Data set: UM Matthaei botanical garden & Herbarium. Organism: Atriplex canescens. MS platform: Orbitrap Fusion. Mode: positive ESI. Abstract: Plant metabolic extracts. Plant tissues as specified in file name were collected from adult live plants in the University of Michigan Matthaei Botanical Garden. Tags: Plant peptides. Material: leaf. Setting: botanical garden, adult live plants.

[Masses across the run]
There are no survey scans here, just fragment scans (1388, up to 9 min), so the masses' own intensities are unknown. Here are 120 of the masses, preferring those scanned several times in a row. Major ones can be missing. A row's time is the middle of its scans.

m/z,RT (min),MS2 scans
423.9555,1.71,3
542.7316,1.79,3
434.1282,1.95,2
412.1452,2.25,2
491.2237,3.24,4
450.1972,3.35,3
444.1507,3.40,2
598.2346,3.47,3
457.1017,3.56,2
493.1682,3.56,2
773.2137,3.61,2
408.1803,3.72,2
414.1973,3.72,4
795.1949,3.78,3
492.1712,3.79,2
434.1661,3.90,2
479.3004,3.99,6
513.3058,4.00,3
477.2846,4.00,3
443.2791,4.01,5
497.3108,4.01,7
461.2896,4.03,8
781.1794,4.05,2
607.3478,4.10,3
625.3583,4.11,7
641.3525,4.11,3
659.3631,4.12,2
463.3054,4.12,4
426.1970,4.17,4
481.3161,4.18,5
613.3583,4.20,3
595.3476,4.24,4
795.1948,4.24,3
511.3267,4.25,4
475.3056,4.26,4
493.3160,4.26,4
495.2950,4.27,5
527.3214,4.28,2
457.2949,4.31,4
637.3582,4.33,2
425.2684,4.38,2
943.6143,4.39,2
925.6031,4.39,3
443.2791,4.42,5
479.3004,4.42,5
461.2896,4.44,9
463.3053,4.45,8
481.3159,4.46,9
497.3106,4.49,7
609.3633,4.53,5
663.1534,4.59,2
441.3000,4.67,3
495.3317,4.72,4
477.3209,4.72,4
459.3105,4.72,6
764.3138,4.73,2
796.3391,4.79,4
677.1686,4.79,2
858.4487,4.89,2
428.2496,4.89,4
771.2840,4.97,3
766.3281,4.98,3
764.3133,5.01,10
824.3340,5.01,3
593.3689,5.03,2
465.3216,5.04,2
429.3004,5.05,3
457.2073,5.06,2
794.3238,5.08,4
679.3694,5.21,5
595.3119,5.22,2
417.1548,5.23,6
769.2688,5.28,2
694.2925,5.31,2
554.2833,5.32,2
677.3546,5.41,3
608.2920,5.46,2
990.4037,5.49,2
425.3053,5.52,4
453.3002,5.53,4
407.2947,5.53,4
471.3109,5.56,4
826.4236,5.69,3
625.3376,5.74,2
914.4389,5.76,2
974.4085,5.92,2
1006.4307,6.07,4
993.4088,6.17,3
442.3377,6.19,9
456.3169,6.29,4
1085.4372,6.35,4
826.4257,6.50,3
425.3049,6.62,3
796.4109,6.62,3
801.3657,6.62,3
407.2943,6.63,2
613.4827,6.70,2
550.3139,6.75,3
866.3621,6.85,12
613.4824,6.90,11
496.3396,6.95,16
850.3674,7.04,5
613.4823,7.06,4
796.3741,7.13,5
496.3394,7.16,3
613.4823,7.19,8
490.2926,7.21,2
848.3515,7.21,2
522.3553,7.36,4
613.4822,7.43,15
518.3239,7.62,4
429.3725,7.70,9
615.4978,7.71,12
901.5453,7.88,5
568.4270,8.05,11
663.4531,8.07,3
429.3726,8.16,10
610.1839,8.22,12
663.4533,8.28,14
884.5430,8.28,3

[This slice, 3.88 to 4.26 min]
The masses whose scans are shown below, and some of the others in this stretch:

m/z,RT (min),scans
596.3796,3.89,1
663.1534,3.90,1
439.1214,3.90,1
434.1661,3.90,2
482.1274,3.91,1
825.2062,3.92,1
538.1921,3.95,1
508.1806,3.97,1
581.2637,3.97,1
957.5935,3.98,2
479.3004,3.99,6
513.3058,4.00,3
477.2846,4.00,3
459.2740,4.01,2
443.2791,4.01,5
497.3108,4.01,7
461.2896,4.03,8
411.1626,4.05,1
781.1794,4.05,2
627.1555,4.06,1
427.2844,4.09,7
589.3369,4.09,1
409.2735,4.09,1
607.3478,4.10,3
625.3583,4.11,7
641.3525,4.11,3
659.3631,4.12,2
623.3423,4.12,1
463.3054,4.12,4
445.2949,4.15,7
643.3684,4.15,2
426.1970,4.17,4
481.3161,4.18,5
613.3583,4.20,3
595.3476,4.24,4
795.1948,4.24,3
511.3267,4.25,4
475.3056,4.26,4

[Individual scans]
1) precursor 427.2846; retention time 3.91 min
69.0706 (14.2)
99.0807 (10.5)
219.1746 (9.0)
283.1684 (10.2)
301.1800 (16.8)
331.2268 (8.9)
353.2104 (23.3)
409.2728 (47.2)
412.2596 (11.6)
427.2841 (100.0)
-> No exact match. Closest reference: Ecdysterone, CC(C)(O)CCC(O)C(C)(O)C1CCC2(O)C3=C(CCC12C)C1(C)CC(O)C(O)CC1C(=O)C3 ([M+H-2H2O]+ 445.2949), shifted by -18.0106 (-H2O). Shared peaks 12, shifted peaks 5. Ion formula C27H39O4+. Treat the relationship as a lead only.
Peak formulas, by exact mass: 69.0706: C5H9+; 99.0807: C6H11O+; 283.1684: C19H23O2+ (C8H16O2 lost); 301.1800: C19H25O3+ (C8H14O lost); 331.2268: C21H31O3+ (C6H8O lost); 353.2104: C23H29O3+ (C4H10O lost); 409.2728: C27H37O3+ (H2O lost); 427.2841: C27H39O4+ (precursor)

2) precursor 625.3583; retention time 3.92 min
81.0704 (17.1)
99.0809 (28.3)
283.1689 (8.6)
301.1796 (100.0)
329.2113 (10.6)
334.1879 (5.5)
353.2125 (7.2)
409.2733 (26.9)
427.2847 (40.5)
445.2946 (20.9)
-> Composition C33H53O11+; not identified further. Estimated probability 0.99. Likely class: Steroids and steroid derivatives.
Peak formulas, by exact mass: 81.0704: C6H9+; 99.0809: C6H11O+; 283.1689: C19H23O2+; 301.1796: C19H25O3+; 329.2113: C21H29O3+; 427.2847: C27H39O4+ (C6H14O7 lost); 445.2946: C27H41O5+ (C6H12O6 lost)

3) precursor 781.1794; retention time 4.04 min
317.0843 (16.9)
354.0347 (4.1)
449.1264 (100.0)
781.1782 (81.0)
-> Likely formula C32H38O21 ([M+Na]+, ion C32H38NaO21+). Estimated probability 0.99. Likely class: Flavonoids.
Peak formulas, by exact mass: 317.0843: C11H18NaO9+; 449.1264: C16H26NaO13+; 781.1782: C32H38NaO21+ (precursor)

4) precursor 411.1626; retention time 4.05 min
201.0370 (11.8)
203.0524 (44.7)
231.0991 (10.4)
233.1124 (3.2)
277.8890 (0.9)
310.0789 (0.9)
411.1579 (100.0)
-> Precursor loses C6H12O6 to 231.0991.

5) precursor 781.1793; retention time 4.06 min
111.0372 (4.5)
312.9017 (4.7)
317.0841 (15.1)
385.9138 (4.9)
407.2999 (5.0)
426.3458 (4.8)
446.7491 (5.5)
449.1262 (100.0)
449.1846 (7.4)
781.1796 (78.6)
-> Likely formula C32H38O21 ([M+Na]+, ion C32H38NaO21+). Estimated probability 0.74. Likely class: Flavonoids.
Possible structures for C32H38O21 [M+Na]+ (probability): 0.07 Peltatoside 7-O-beta-glucopyranoside, O=c1c(OC2OC(COC3OCC(O)C(O)C3O)C(O)C(O)C2O)c(-c2ccc(O)c(O)c2)oc2cc(OC3OC(CO)C(O)C(O)C3O)cc(O)c12; 0.05 COc1c(O)cc2oc(-c3ccc(O)c(O)c3)c(OC3OC(COC4OCC(O)C(O)C4O)C(O)C(O)C3OC3OCC(O)C(O)C3O)c(=O)c2c1O (in silico); 0.88 something else
Peak formulas, by exact mass: 317.0841: C11H18NaO9+; 449.1262: C16H26NaO13+; 781.1796: C32H38NaO21+ (precursor)

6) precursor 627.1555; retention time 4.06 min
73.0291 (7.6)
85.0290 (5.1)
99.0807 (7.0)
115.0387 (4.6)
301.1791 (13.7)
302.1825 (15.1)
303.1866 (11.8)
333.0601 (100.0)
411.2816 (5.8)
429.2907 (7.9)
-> Likely formula C27H30O17 ([M+H]+, ion C27H31O17+). Estimated probability 0.77. Likely class: Flavonoids.
Peak formulas, by exact mass: 73.0291: C3H5O2+; 85.0290: C4H5O2+; 99.0807: C6H11O+; 115.0387: C5H7O3+; 301.1791: C19H25O3+; 333.0601: C16H13O8+

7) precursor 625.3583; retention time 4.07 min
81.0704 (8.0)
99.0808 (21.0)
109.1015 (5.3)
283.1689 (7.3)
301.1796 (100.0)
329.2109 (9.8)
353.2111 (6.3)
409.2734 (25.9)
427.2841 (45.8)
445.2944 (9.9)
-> C33H54O12, [M+H-H2O]+, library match (level 2). SMILES CC(C)(CCC(O)C(C)(O)C1CCC2(O)C3=CC(=O)C4CC(O)C(O)CC4(C)C3CCC12C)OC1OC(CO)C(O)C(O)C1O Isomers are not excluded. Belongs to Steroids and steroid derivatives.
Peak formulas, by exact mass: 81.0704: C6H9+; 99.0808: C6H11O+; 283.1689: C19H23O2+; 301.1796: C19H25O3+; 329.2109: C21H29O3+; 427.2841: C27H39O4+ (C6H14O7 lost); 445.2944: C27H41O5+ (C6H12O6 lost)

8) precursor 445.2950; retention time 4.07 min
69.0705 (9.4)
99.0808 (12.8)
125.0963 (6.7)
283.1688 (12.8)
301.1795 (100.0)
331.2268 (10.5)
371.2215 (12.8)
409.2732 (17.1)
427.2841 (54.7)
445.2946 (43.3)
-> Composition C27H41O5+; not identified further. Estimated probability 1.00. Likely class: Steroids and steroid derivatives.
Peak formulas, by exact mass: 69.0705: C5H9+; 99.0808: C6H11O+; 125.0963: C8H13O+; 283.1688: C19H23O2+ (C8H18O3 lost); 301.1795: C19H25O3+ (C8H16O2 lost); 331.2268: C21H31O3+ (C6H10O2 lost); 371.2215: C23H31O4+ (C4H10O lost); 409.2732: C27H37O3+ (2 H2O lost); 427.2841: C27H39O4+ (H2O lost); 445.2946: C27H41O5+ (precursor)

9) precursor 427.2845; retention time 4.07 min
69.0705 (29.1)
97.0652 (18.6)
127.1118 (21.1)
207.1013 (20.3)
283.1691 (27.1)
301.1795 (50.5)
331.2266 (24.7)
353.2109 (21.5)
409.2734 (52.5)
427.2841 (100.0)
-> Composition C27H39O4+; not identified further. Estimated probability 0.99. Likely class: Steroids and steroid derivatives. Possibly formed in the source.
Peak formulas, by exact mass: 69.0705: C5H9+; 97.0652: C6H9O+; 127.1118: C8H15O+; 207.1013: C12H15O3+; 283.1691: C19H23O2+ (C8H16O2 lost); 301.1795: C19H25O3+ (C8H14O lost); 331.2266: C21H31O3+ (C6H8O lost); 353.2109: C23H29O3+ (C4H10O lost); 409.2734: C27H37O3+ (H2O lost); 427.2841: C27H39O4+ (precursor)

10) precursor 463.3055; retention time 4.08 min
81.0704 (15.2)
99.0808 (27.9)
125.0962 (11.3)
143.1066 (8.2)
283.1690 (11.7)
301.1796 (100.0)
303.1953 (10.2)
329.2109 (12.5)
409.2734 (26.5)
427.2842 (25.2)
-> Composition C27H43O6+; not identified further. Estimated probability 1.00. Likely class: Steroids and steroid derivatives.
Peak formulas, by exact mass: 81.0704: C6H9+; 99.0808: C6H11O+; 125.0962: C8H13O+; 143.1066: C8H15O2+; 301.1796: C19H25O3+ (C8H18O3 lost); 303.1953: C19H27O3+ (C8H16O3 lost); 329.2109: C21H29O3+ (C6H14O3 lost); 409.2734: C27H37O3+ (3 H2O lost); 427.2842: C27H39O4+ (2 H2O lost)

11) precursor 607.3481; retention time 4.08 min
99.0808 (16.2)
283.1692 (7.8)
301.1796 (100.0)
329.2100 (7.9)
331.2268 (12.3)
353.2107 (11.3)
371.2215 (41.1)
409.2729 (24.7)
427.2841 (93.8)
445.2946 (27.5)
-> Appears at about the same time as scan 7, and together they fit one molecule, C33H54O12, as [M+H-H2O]+ there and [M+H-2H2O]+ here. That would make the ion C33H51O10+.
Peak formulas, by exact mass: 99.0808: C6H11O+; 283.1692: C19H23O2+; 301.1796: C19H25O3+; 329.2100: C21H29O3+; 331.2268: C21H31O3+; 353.2107: C23H29O3+; 371.2215: C23H31O4+; 409.2729: C27H37O3+ (C6H14O7 lost); 427.2841: C27H39O4+ (C6H12O6 lost); 445.2946: C27H41O5+ (C6H10O5 lost)

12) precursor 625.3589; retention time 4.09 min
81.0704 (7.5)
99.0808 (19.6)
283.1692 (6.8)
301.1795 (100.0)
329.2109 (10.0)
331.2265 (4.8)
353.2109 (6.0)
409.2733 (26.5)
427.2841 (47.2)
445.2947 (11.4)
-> [M+H-H2O]+ of C33H54O12; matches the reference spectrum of CC(C)(CCC(O)C(C)(O)C1CCC2(O)C3=CC(=O)C4CC(O)C(O)CC4(C)C3CCC12C)OC1OC(CO)C(O)C(O)C1O. Stereochemistry is not determined.
Peak formulas, by exact mass: 81.0704: C6H9+; 99.0808: C6H11O+; 283.1692: C19H23O2+; 301.1795: C19H25O3+; 329.2109: C21H29O3+; 427.2841: C27H39O4+ (C6H14O7 lost); 445.2947: C27H41O5+ (C6H12O6 lost)

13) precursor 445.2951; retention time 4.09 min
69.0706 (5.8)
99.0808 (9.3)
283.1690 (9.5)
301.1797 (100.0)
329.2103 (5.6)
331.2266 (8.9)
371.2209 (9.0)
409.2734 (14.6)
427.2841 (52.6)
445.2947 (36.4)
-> Composition C27H41O5+; not identified further. Estimated probability 1.00. Likely class: Steroids and steroid derivatives.
Peak formulas, by exact mass: 69.0706: C5H9+; 99.0808: C6H11O+; 283.1690: C19H23O2+ (C8H18O3 lost); 301.1797: C19H25O3+ (C8H16O2 lost); 329.2103: C21H29O3+ (C6H12O2 lost); 331.2266: C21H31O3+ (C6H10O2 lost); 371.2209: C23H31O4+ (C4H10O lost); 409.2734: C27H37O3+ (2 H2O lost); 427.2841: C27H39O4+ (H2O lost); 445.2947: C27H41O5+ (precursor)

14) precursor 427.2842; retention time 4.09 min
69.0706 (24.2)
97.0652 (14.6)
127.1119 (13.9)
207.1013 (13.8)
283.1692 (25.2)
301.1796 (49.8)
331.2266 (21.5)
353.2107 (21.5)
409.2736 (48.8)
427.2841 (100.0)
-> Composition C27H39O4+; not identified further. Estimated probability 0.99. Likely class: Steroids and steroid derivatives.
Peak formulas, by exact mass: 69.0706: C5H9+; 97.0652: C6H9O+; 127.1119: C8H15O+; 207.1013: C12H15O3+; 283.1692: C19H23O2+ (C8H16O2 lost); 301.1796: C19H25O3+ (C8H14O lost); 331.2266: C21H31O3+ (C6H8O lost); 353.2107: C23H29O3+ (C4H10O lost); 409.2736: C27H37O3+ (H2O lost); 427.2841: C27H39O4+ (precursor)

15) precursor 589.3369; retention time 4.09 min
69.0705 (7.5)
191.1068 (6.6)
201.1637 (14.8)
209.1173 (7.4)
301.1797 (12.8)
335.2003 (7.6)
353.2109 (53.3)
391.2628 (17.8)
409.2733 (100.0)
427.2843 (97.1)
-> Composition C33H49O9+; not identified further. Estimated probability 0.99.
Possible structures for C33H48O9 [M+H]+ (probability): 0.21 CC1=C(CCC(C)COC2OC(CO)C(O)C(O)C2O)OC2CC3C4CCC5=CC(=O)CCC5(C)C4CC(=O)C3(C)C12; 0.79 something else
Peak formulas, by exact mass: 69.0705: C5H9+; 191.1068: C12H15O2+; 201.1637: C15H21+; 209.1173: C12H17O3+; 301.1797: C19H25O3+; 335.2003: C23H27O2+; 353.2109: C23H29O3+; 391.2628: C27H35O2+ (C6H14O7 lost); 409.2733: C27H37O3+ (C6H12O6 lost); 427.2843: C27H39O4+ (C6H10O5 lost)

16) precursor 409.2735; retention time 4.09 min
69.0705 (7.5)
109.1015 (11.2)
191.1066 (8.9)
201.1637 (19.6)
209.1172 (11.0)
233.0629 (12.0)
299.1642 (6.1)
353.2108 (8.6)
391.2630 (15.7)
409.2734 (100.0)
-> Composition C27H37O3+; not identified further. Estimated probability 0.99.
Peak formulas, by exact mass: 69.0705: C5H9+; 109.1015: C8H13+; 191.1066: C12H15O2+; 201.1637: C15H21+; 209.1172: C12H17O3+; 299.1642: C19H23O3+ (C8H14 lost); 353.2108: C23H29O3+ (C4H8 lost); 391.2630: C27H35O2+ (H2O lost); 409.2734: C27H37O3+ (precursor)

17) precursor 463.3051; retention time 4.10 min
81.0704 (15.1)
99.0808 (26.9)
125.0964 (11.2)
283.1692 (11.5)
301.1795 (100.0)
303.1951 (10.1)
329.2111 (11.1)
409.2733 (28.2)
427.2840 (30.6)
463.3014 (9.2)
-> Composition C27H43O6+; not identified further. Estimated probability 1.00.
Peak formulas, by exact mass: 81.0704: C6H9+; 99.0808: C6H11O+; 125.0964: C8H13O+; 301.1795: C19H25O3+ (C8H18O3 lost); 303.1951: C19H27O3+ (C8H16O3 lost); 329.2111: C21H29O3+ (C6H14O3 lost); 409.2733: C27H37O3+ (3 H2O lost); 427.2840: C27H39O4+ (2 H2O lost); 463.3014: C27H43O6+ (precursor)

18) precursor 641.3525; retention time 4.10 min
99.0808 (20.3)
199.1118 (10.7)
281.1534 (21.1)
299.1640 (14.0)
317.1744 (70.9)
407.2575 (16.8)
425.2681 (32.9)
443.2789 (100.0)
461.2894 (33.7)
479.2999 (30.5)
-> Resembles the [M+H-H2O]+ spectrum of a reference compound (CC(C)(CCC(O)C(C)(O)C1CCC2(O)C3=CC(=O)C4CC(O)C(O)CC4(C)C3CCC12C)OC1OC(CO)C(O)C(O)C1O, m/z 625.3582); the precursor differs by +O. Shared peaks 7, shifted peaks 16. Ion formula C33H53O12+. The formula is firmer than the structure.
Peak formulas, by exact mass: 99.0808: C6H11O+; 199.1118: C14H15O+; 281.1534: C19H21O2+; 299.1640: C19H23O3+; 317.1744: C19H25O4+; 443.2789: C27H39O5+ (C6H14O7 lost); 461.2894: C27H41O6+ (C6H12O6 lost); 479.2999: C27H43O7+ (C6H10O5 lost)

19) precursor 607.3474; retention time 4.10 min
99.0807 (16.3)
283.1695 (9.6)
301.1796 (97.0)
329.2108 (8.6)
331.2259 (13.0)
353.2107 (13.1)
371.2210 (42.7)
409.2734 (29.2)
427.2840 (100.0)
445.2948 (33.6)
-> Appears at about the same time as scan 7, and together they fit one molecule, C33H54O12, as [M+H-H2O]+ there and [M+H-2H2O]+ here. So this ion is probably C33H51O10+.
Peak formulas, by exact mass: 99.0807: C6H11O+; 283.1695: C19H23O2+; 301.1796: C19H25O3+; 329.2108: C21H29O3+; 331.2259: C21H31O3+; 353.2107: C23H29O3+; 371.2210: C23H31O4+; 409.2734: C27H37O3+ (C6H14O7 lost); 427.2840: C27H39O4+ (C6H12O6 lost); 445.2948: C27H41O5+ (C6H10O5 lost)

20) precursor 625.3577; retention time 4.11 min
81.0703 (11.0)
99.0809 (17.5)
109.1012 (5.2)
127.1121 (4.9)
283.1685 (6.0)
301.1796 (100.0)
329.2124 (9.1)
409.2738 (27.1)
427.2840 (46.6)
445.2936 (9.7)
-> C33H54O12, [M+H-H2O]+, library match (level 2). SMILES C1CC(C(C)(O)C(O)CCC(C)(C)OC2OC(CO)C(O)C(O)C2O)C2(C)CCC3C(=CC(=O)C4CC(O)C(O)CC43C)C12O Isomers are not excluded. Compound class: Steroids and steroid derivatives.
Peak formulas, by exact mass: 81.0703: C6H9+; 99.0809: C6H11O+; 127.1121: C8H15O+; 283.1685: C19H23O2+; 301.1796: C19H25O3+; 329.2124: C21H29O3+; 427.2840: C27H39O4+ (C6H14O7 lost); 445.2936: C27H41O5+ (C6H12O6 lost)

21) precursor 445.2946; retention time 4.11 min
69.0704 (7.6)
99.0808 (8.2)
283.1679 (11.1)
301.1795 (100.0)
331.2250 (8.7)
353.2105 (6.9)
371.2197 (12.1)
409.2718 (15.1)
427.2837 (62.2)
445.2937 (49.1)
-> Composition C27H41O5+; not identified further. Estimated probability 1.00. Likely class: Steroids and steroid derivatives.
Peak formulas, by exact mass: 69.0704: C5H9+; 99.0808: C6H11O+; 301.1795: C19H25O3+ (C8H16O2 lost); 427.2837: C27H39O4+ (H2O lost); 445.2937: C27H41O5+ (precursor)

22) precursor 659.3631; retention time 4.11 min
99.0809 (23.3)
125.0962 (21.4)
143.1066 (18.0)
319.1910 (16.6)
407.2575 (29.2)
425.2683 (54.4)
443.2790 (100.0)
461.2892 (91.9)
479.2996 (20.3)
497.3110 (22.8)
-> Likely formula C33H54O13 ([M+H]+, ion C33H55O13+). Estimated probability 0.97.
Peak formulas, by exact mass: 99.0809: C6H11O+; 125.0962: C8H13O+; 143.1066: C8H15O2+; 319.1910: C19H27O4+; 461.2892: C27H41O6+ (C6H14O7 lost); 479.2996: C27H43O7+ (C6H12O6 lost); 497.3110: C27H45O8+ (C6H10O5 lost)

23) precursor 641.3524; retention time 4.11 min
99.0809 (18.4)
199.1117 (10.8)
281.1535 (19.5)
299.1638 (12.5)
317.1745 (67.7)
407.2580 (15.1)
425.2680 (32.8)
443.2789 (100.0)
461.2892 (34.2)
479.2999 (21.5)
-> Elutes with scan 22, and together they fit one molecule, C33H54O13, as [M+H]+ there and [M+H-H2O]+ here. The ion is then C33H53O12+.
Peak formulas, by exact mass: 99.0809: C6H11O+; 199.1117: C14H15O+; 281.1535: C19H21O2+; 299.1638: C19H23O3+; 317.1745: C19H25O4+; 443.2789: C27H39O5+ (C6H14O7 lost); 461.2892: C27H41O6+ (C6H12O6 lost); 479.2999: C27H43O7+ (C6H10O5 lost)

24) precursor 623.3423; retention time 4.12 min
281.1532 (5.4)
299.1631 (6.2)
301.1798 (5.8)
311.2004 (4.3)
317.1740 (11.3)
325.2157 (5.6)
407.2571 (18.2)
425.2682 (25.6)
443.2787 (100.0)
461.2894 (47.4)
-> Appears at about the same time as scan 22, and the two masses fit one molecule, C33H54O13, as [M+H]+ there and [M+H-2H2O]+ here. That would make the ion C33H51O11+.
Peak formulas, by exact mass: 281.1532: C19H21O2+; 299.1631: C19H23O3+; 301.1798: C19H25O3+; 311.2004: C21H27O2+; 317.1740: C19H25O4+; 325.2157: C22H29O2+; 425.2682: C27H37O4+ (C6H14O7 lost); 443.2787: C27H39O5+ (C6H12O6 lost); 461.2894: C27H41O6+ (C6H10O5 lost)

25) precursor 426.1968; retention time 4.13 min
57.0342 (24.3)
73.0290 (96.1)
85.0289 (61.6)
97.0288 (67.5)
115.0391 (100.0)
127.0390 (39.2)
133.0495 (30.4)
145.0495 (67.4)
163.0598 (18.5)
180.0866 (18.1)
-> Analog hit: 3-Hexenylvicianoside | CCC=CCCOC1OC(COC2OCC(O)C(O)C2O)C(O)C(O)C1O | [M+NH4]+ | delta +13.9793 | +O -H2. 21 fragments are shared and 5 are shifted. So [M+NH4]+ of C17H28O11. Reads as CH2 oxidized to a carbonyl. The link is tentative.
Peak formulas, by exact mass: 57.0342: C3H5O+; 73.0290: C3H5O2+; 85.0289: C4H5O2+; 97.0288: C5H5O2+; 115.0391: C5H7O3+; 127.0390: C6H7O3+; 133.0495: C5H9O4+; 145.0495: C6H9O4+; 163.0598: C6H11O5+

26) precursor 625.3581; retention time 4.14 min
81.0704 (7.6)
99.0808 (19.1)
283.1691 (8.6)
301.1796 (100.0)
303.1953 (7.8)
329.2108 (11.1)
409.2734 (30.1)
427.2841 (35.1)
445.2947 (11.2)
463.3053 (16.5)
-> C33H54O12, [M+H-H2O]+, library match (level 2). SMILES CC(C)(CCC(O)C(C)(O)C1CCC2(O)C3=CC(=O)C4CC(O)C(O)CC4(C)C3CCC12C)OC1OC(CO)C(O)C(O)C1O Stereochemistry is not determined.
Peak formulas, by exact mass: 81.0704: C6H9+; 99.0808: C6H11O+; 283.1691: C19H23O2+; 301.1796: C19H25O3+; 303.1953: C19H27O3+; 329.2108: C21H29O3+; 427.2841: C27H39O4+ (C6H14O7 lost); 445.2947: C27H41O5+ (C6H12O6 lost); 463.3053: C27H43O6+ (C6H10O5 lost)

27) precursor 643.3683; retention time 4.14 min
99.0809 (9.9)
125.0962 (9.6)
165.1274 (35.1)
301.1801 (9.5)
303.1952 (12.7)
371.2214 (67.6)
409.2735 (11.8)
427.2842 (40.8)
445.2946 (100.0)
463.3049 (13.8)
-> Appears at about the same time as scan 7, and the two masses fit one molecule, C33H54O12, as [M+H-H2O]+ there and [M+H]+ here. That would make the ion C33H55O12+.
Possible structures for C33H54O12 [M+H]+ (probability): 0.04 CC(C)(CCC(O)C(C)(O)C1CCC2(O)C3=CC(=O)C4CC(O)C(O)CC4(C)C3CCC12C)OC1OC(CO)C(O)C(O)C1O; 0.03 CC(C)(O)CCC(O)C(C)(OC1OC(CO)C(O)C(O)C1O)C1CCC2(O)C3=CC(=O)C4CC(O)C(O)CC4(C)C3CCC12C; 0.03 CC(C)(O)CCC(OC1OC(CO)C(O)C(O)C1O)C(C)(O)C1CCC2(O)C3=CC(=O)C4CC(O)C(O)CC4(C)C3CCC12C; 0.90 something else
Peak formulas, by exact mass: 99.0809: C6H11O+; 125.0962: C8H13O+; 165.1274: C11H17O+; 301.1801: C19H25O3+; 303.1952: C19H27O3+; 445.2946: C27H41O5+ (C6H14O7 lost); 463.3049: C27H43O6+ (C6H12O6 lost)

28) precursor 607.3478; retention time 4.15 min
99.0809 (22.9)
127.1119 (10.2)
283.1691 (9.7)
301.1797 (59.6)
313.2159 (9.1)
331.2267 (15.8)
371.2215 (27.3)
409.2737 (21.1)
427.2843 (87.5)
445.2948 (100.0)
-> Appears at about the same time as scan 7, and together they fit one molecule, C33H54O12, as [M+H-H2O]+ there and [M+H-2H2O]+ here. That would make the ion C33H51O10+.
Peak formulas, by exact mass: 99.0809: C6H11O+; 127.1119: C8H15O+; 283.1691: C19H23O2+; 301.1797: C19H25O3+; 313.2159: C21H29O2+; 331.2267: C21H31O3+; 371.2215: C23H31O4+; 409.2737: C27H37O3+ (C6H14O7 lost); 427.2843: C27H39O4+ (C6H12O6 lost); 445.2948: C27H41O5+ (C6H10O5 lost)

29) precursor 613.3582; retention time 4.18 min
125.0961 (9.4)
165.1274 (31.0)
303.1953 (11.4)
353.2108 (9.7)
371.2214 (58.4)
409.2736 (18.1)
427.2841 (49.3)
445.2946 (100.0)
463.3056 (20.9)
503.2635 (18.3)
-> Likely formula C32H52O11 ([M+H]+, ion C32H53O11+). Estimated probability 0.82.
Possible structures for C32H52O11 [M+H]+ (probability): 0.13 CC(C)(O)CCC(OC1OCC(O)C(O)C1O)C(C)(O)C1CCC2(O)C3=CC(=O)C4CC(O)C(O)CC4(C)C3CCC12C; 0.87 something else
Peak formulas, by exact mass: 125.0961: C8H13O+; 165.1274: C11H17O+; 303.1953: C19H27O3+; 445.2946: C27H41O5+ (C5H12O6 lost); 463.3056: C27H43O6+ (C5H10O5 lost)

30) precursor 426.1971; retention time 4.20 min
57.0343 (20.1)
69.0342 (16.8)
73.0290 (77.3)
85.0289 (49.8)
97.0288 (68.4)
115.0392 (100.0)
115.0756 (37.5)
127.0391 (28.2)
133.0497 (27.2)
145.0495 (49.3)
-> Level 3: related to the [M+NH4]+ ion of 3-Hexenylvicianoside, CCC=CCCOC1OC(COC2OCC(O)C(O)C2O)C(O)C(O)C1O, with +O -H2 (+13.9793 Da). 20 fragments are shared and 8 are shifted. Ion C17H32NO11+, neutral C17H28O11. Probably CH2 oxidized to a carbonyl; the site is not known. The link is tentative.
Peak formulas, by exact mass: 57.0343: C3H5O+; 69.0342: C4H5O+; 73.0290: C3H5O2+; 85.0289: C4H5O2+; 97.0288: C5H5O2+; 115.0392: C5H7O3+; 115.0756: C6H11O2+; 127.0391: C6H7O3+; 133.0497: C5H9O4+; 145.0495: C6H9O4+

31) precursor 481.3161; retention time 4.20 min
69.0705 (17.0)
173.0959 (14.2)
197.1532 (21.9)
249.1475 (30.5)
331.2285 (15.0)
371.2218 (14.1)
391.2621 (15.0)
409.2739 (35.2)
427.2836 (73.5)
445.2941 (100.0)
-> Likely formula C27H44O7 ([M+H]+, ion C27H45O7+). Estimated probability 0.99. Likely class: Steroids and steroid derivatives.
Possible structures for C27H44O7 [M+H]+ (probability): 0.08 Ecdysterone, CC(C)(O)CCC(O)C(C)(O)C1CCC2(O)C3=CC(=O)C4CC(O)C(O)CC4(C)C3CCC12C; 0.03 25S-Inokosterone, CC(CO)CCC(O)C(C)(O)C1CCC2(O)C3=CC(=O)C4CC(O)C(O)CC4(C)C3CCC12C; 0.89 something else
Peak formulas, by exact mass: 69.0705: C5H9+; 173.0959: C12H13O+; 197.1532: C12H21O2+; 249.1475: C15H21O3+; 331.2285: C21H31O3+ (C6H14O4 lost); 391.2621: C27H35O2+; 409.2739: C27H37O3+; 427.2836: C27H39O4+ (3 H2O lost); 445.2941: C27H41O5+ (2 H2O lost)

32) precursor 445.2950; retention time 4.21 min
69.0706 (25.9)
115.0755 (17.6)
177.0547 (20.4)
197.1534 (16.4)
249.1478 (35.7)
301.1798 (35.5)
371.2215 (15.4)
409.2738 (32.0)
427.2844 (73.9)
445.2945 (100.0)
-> Composition C27H41O5+; not identified further. Estimated probability 1.00. Likely class: Steroids and steroid derivatives.
Peak formulas, by exact mass: 69.0706: C5H9+; 115.0755: C6H11O2+; 177.0547: C10H9O3+; 197.1534: C12H21O2+; 249.1478: C15H21O3+ (C12H20O2 lost); 301.1798: C19H25O3+ (C8H16O2 lost); 371.2215: C23H31O4+ (C4H10O lost); 409.2738: C27H37O3+ (2 H2O lost); 427.2844: C27H39O4+ (H2O lost); 445.2945: C27H41O5+ (precursor)

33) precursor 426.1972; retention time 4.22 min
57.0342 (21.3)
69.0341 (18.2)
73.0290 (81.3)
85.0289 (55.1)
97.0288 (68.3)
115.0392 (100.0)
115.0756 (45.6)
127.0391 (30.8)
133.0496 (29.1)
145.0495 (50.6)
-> Level 3: related to the [M+NH4]+ ion of 3-Hexenylvicianoside, CCC=CCCOC1OC(COC2OCC(O)C(O)C2O)C(O)C(O)C1O, with +O -H2 (+13.9793 Da). 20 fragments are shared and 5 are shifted. Formula C17H28O11, [M+NH4]+. Probably CH2 oxidized to a carbonyl; the site is not known. The formula is firmer than the structure.
Peak formulas, by exact mass: 57.0342: C3H5O+; 69.0341: C4H5O+; 73.0290: C3H5O2+; 85.0289: C4H5O2+; 97.0288: C5H5O2+; 115.0392: C5H7O3+; 115.0756: C6H11O2+; 127.0391: C6H7O3+; 133.0496: C5H9O4+; 145.0495: C6H9O4+

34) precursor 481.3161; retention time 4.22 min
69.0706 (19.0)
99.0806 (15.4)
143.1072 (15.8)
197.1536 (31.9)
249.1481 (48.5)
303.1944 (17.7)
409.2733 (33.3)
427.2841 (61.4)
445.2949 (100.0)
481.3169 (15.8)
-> Likely formula C27H44O7 ([M+H]+, ion C27H45O7+). Estimated probability 0.99. Likely class: Steroids and steroid derivatives.
Possible structures for C27H44O7 [M+H]+ (probability): 0.08 Ecdysterone, CC(C)(O)CCC(O)C(C)(O)C1CCC2(O)C3=CC(=O)C4CC(O)C(O)CC4(C)C3CCC12C; 0.03 25S-Inokosterone, CC(CO)CCC(O)C(C)(O)C1CCC2(O)C3=CC(=O)C4CC(O)C(O)CC4(C)C3CCC12C; 0.89 something else
Peak formulas, by exact mass: 69.0706: C5H9+; 99.0806: C6H11O+; 143.1072: C8H15O2+; 197.1536: C12H21O2+; 249.1481: C15H21O3+; 303.1944: C19H27O3+ (C8H18O4 lost); 409.2733: C27H37O3+; 427.2841: C27H39O4+ (3 H2O lost); 445.2949: C27H41O5+ (2 H2O lost); 481.3169: C27H45O7+ (precursor)

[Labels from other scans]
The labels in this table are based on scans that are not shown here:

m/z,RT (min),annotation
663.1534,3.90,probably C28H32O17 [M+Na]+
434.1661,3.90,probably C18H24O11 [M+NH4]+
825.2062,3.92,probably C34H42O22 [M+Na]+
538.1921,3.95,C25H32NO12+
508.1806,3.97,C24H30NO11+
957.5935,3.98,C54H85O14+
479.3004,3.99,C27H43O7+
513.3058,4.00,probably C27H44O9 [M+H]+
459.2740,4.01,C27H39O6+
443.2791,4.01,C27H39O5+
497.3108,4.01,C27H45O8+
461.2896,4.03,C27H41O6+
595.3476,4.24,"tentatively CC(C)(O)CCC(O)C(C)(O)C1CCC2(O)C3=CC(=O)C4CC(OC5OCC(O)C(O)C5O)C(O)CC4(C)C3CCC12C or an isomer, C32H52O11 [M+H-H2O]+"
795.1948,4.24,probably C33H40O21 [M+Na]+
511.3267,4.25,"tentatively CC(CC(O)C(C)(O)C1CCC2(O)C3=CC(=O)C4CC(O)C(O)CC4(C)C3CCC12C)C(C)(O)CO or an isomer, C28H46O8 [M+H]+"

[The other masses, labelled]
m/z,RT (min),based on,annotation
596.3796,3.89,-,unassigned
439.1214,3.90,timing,probably [M+Na]+ of the molecule that gives 434.1661 (C18H24O11)
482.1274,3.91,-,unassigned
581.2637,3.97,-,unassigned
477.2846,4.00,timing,probably [M+H-2H2O]+ of the molecule that gives 513.3058 (C27H44O9)
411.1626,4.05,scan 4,unassigned
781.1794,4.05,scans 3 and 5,probably C32H38O21 [M+Na]+
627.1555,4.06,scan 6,probably C27H30O17 [M+H]+
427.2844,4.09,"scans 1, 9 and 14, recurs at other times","C27H39O4+ (perhaps background, or a peak's tail)"
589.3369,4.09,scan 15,C33H49O9+
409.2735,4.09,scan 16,C27H37O3+
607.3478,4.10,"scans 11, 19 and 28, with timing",probably [M+H-2H2O]+ of the molecule that gives 625.3583 (C33H54O12)
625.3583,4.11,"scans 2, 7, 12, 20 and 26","putatively CC(C)(CCC(O)C(C)(O)C1CCC2(O)C3=CC(=O)C4CC(O)C(O)CC4(C)C3CCC12C)OC1OC(CO)C(O)C(O)C1O or an isomer, C33H54O12 [M+H-H2O]+"
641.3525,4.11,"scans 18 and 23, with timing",probably [M+H-H2O]+ of the molecule that gives 659.3631 (C33H54O13)
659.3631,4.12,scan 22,probably C33H54O13 [M+H]+
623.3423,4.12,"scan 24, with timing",probably [M+H-2H2O]+ of the molecule that gives 659.3631 (C33H54O13)
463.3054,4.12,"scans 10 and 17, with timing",probably [M+H-H2O]+ of the molecule that gives 481.3161 (C27H44O7)
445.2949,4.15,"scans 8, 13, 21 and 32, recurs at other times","C27H41O5+ (perhaps background, or a peak's tail)"
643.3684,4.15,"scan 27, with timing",probably [M+H]+ of the molecule that gives 625.3583 (C33H54O12)
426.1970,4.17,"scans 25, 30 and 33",probably C17H28O11 [M+NH4]+
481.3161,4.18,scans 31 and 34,probably C27H44O7 [M+H]+
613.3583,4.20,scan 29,probably C32H52O11 [M+H]+
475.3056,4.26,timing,probably [M+H-2H2O]+ of the molecule that gives 511.3267 (C28H46O8)

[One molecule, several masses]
- At 3.90 min, 2 masses probably come from one molecule, C18H24O11: 434.1661 [M+NH4]+ and 439.1214 [M+Na]+.
- At 4.00 min, 2 masses probably come from one molecule, C27H44O9: 513.3058 [M+H]+ and 477.2846 [M+H-2H2O]+.
- At 4.11 min, 3 masses probably come from one molecule, putatively CC(C)(CCC(O)C(C)(O)C1CCC2(O)C3=CC(=O)C4CC(O)C(O)CC4(C)C3CCC12C)OC1OC(CO)C(O)C(O)C1O or an isomer (C33H54O12): 625.3583 [M+H-H2O]+, 643.3684 [M+H]+ and 607.3478 [M+H-2H2O]+.
- At 4.12 min, 3 masses probably come from one molecule, C33H54O13: 659.3631 [M+H]+, 641.3525 [M+H-H2O]+ and 623.3423 [M+H-2H2O]+.
- At 4.18 min, 2 masses probably come from one molecule, C27H44O7: 481.3161 [M+H]+ and 463.3054 [M+H-H2O]+.
- At 4.25 min, 2 masses probably come from one molecule, tentatively CC(CC(O)C(C)(O)C1CCC2(O)C3=CC(=O)C4CC(O)C(O)CC4(C)C3CCC12C)C(C)(O)CO or an isomer (C28H46O8): 511.3267 [M+H]+ and 475.3056 [M+H-2H2O]+.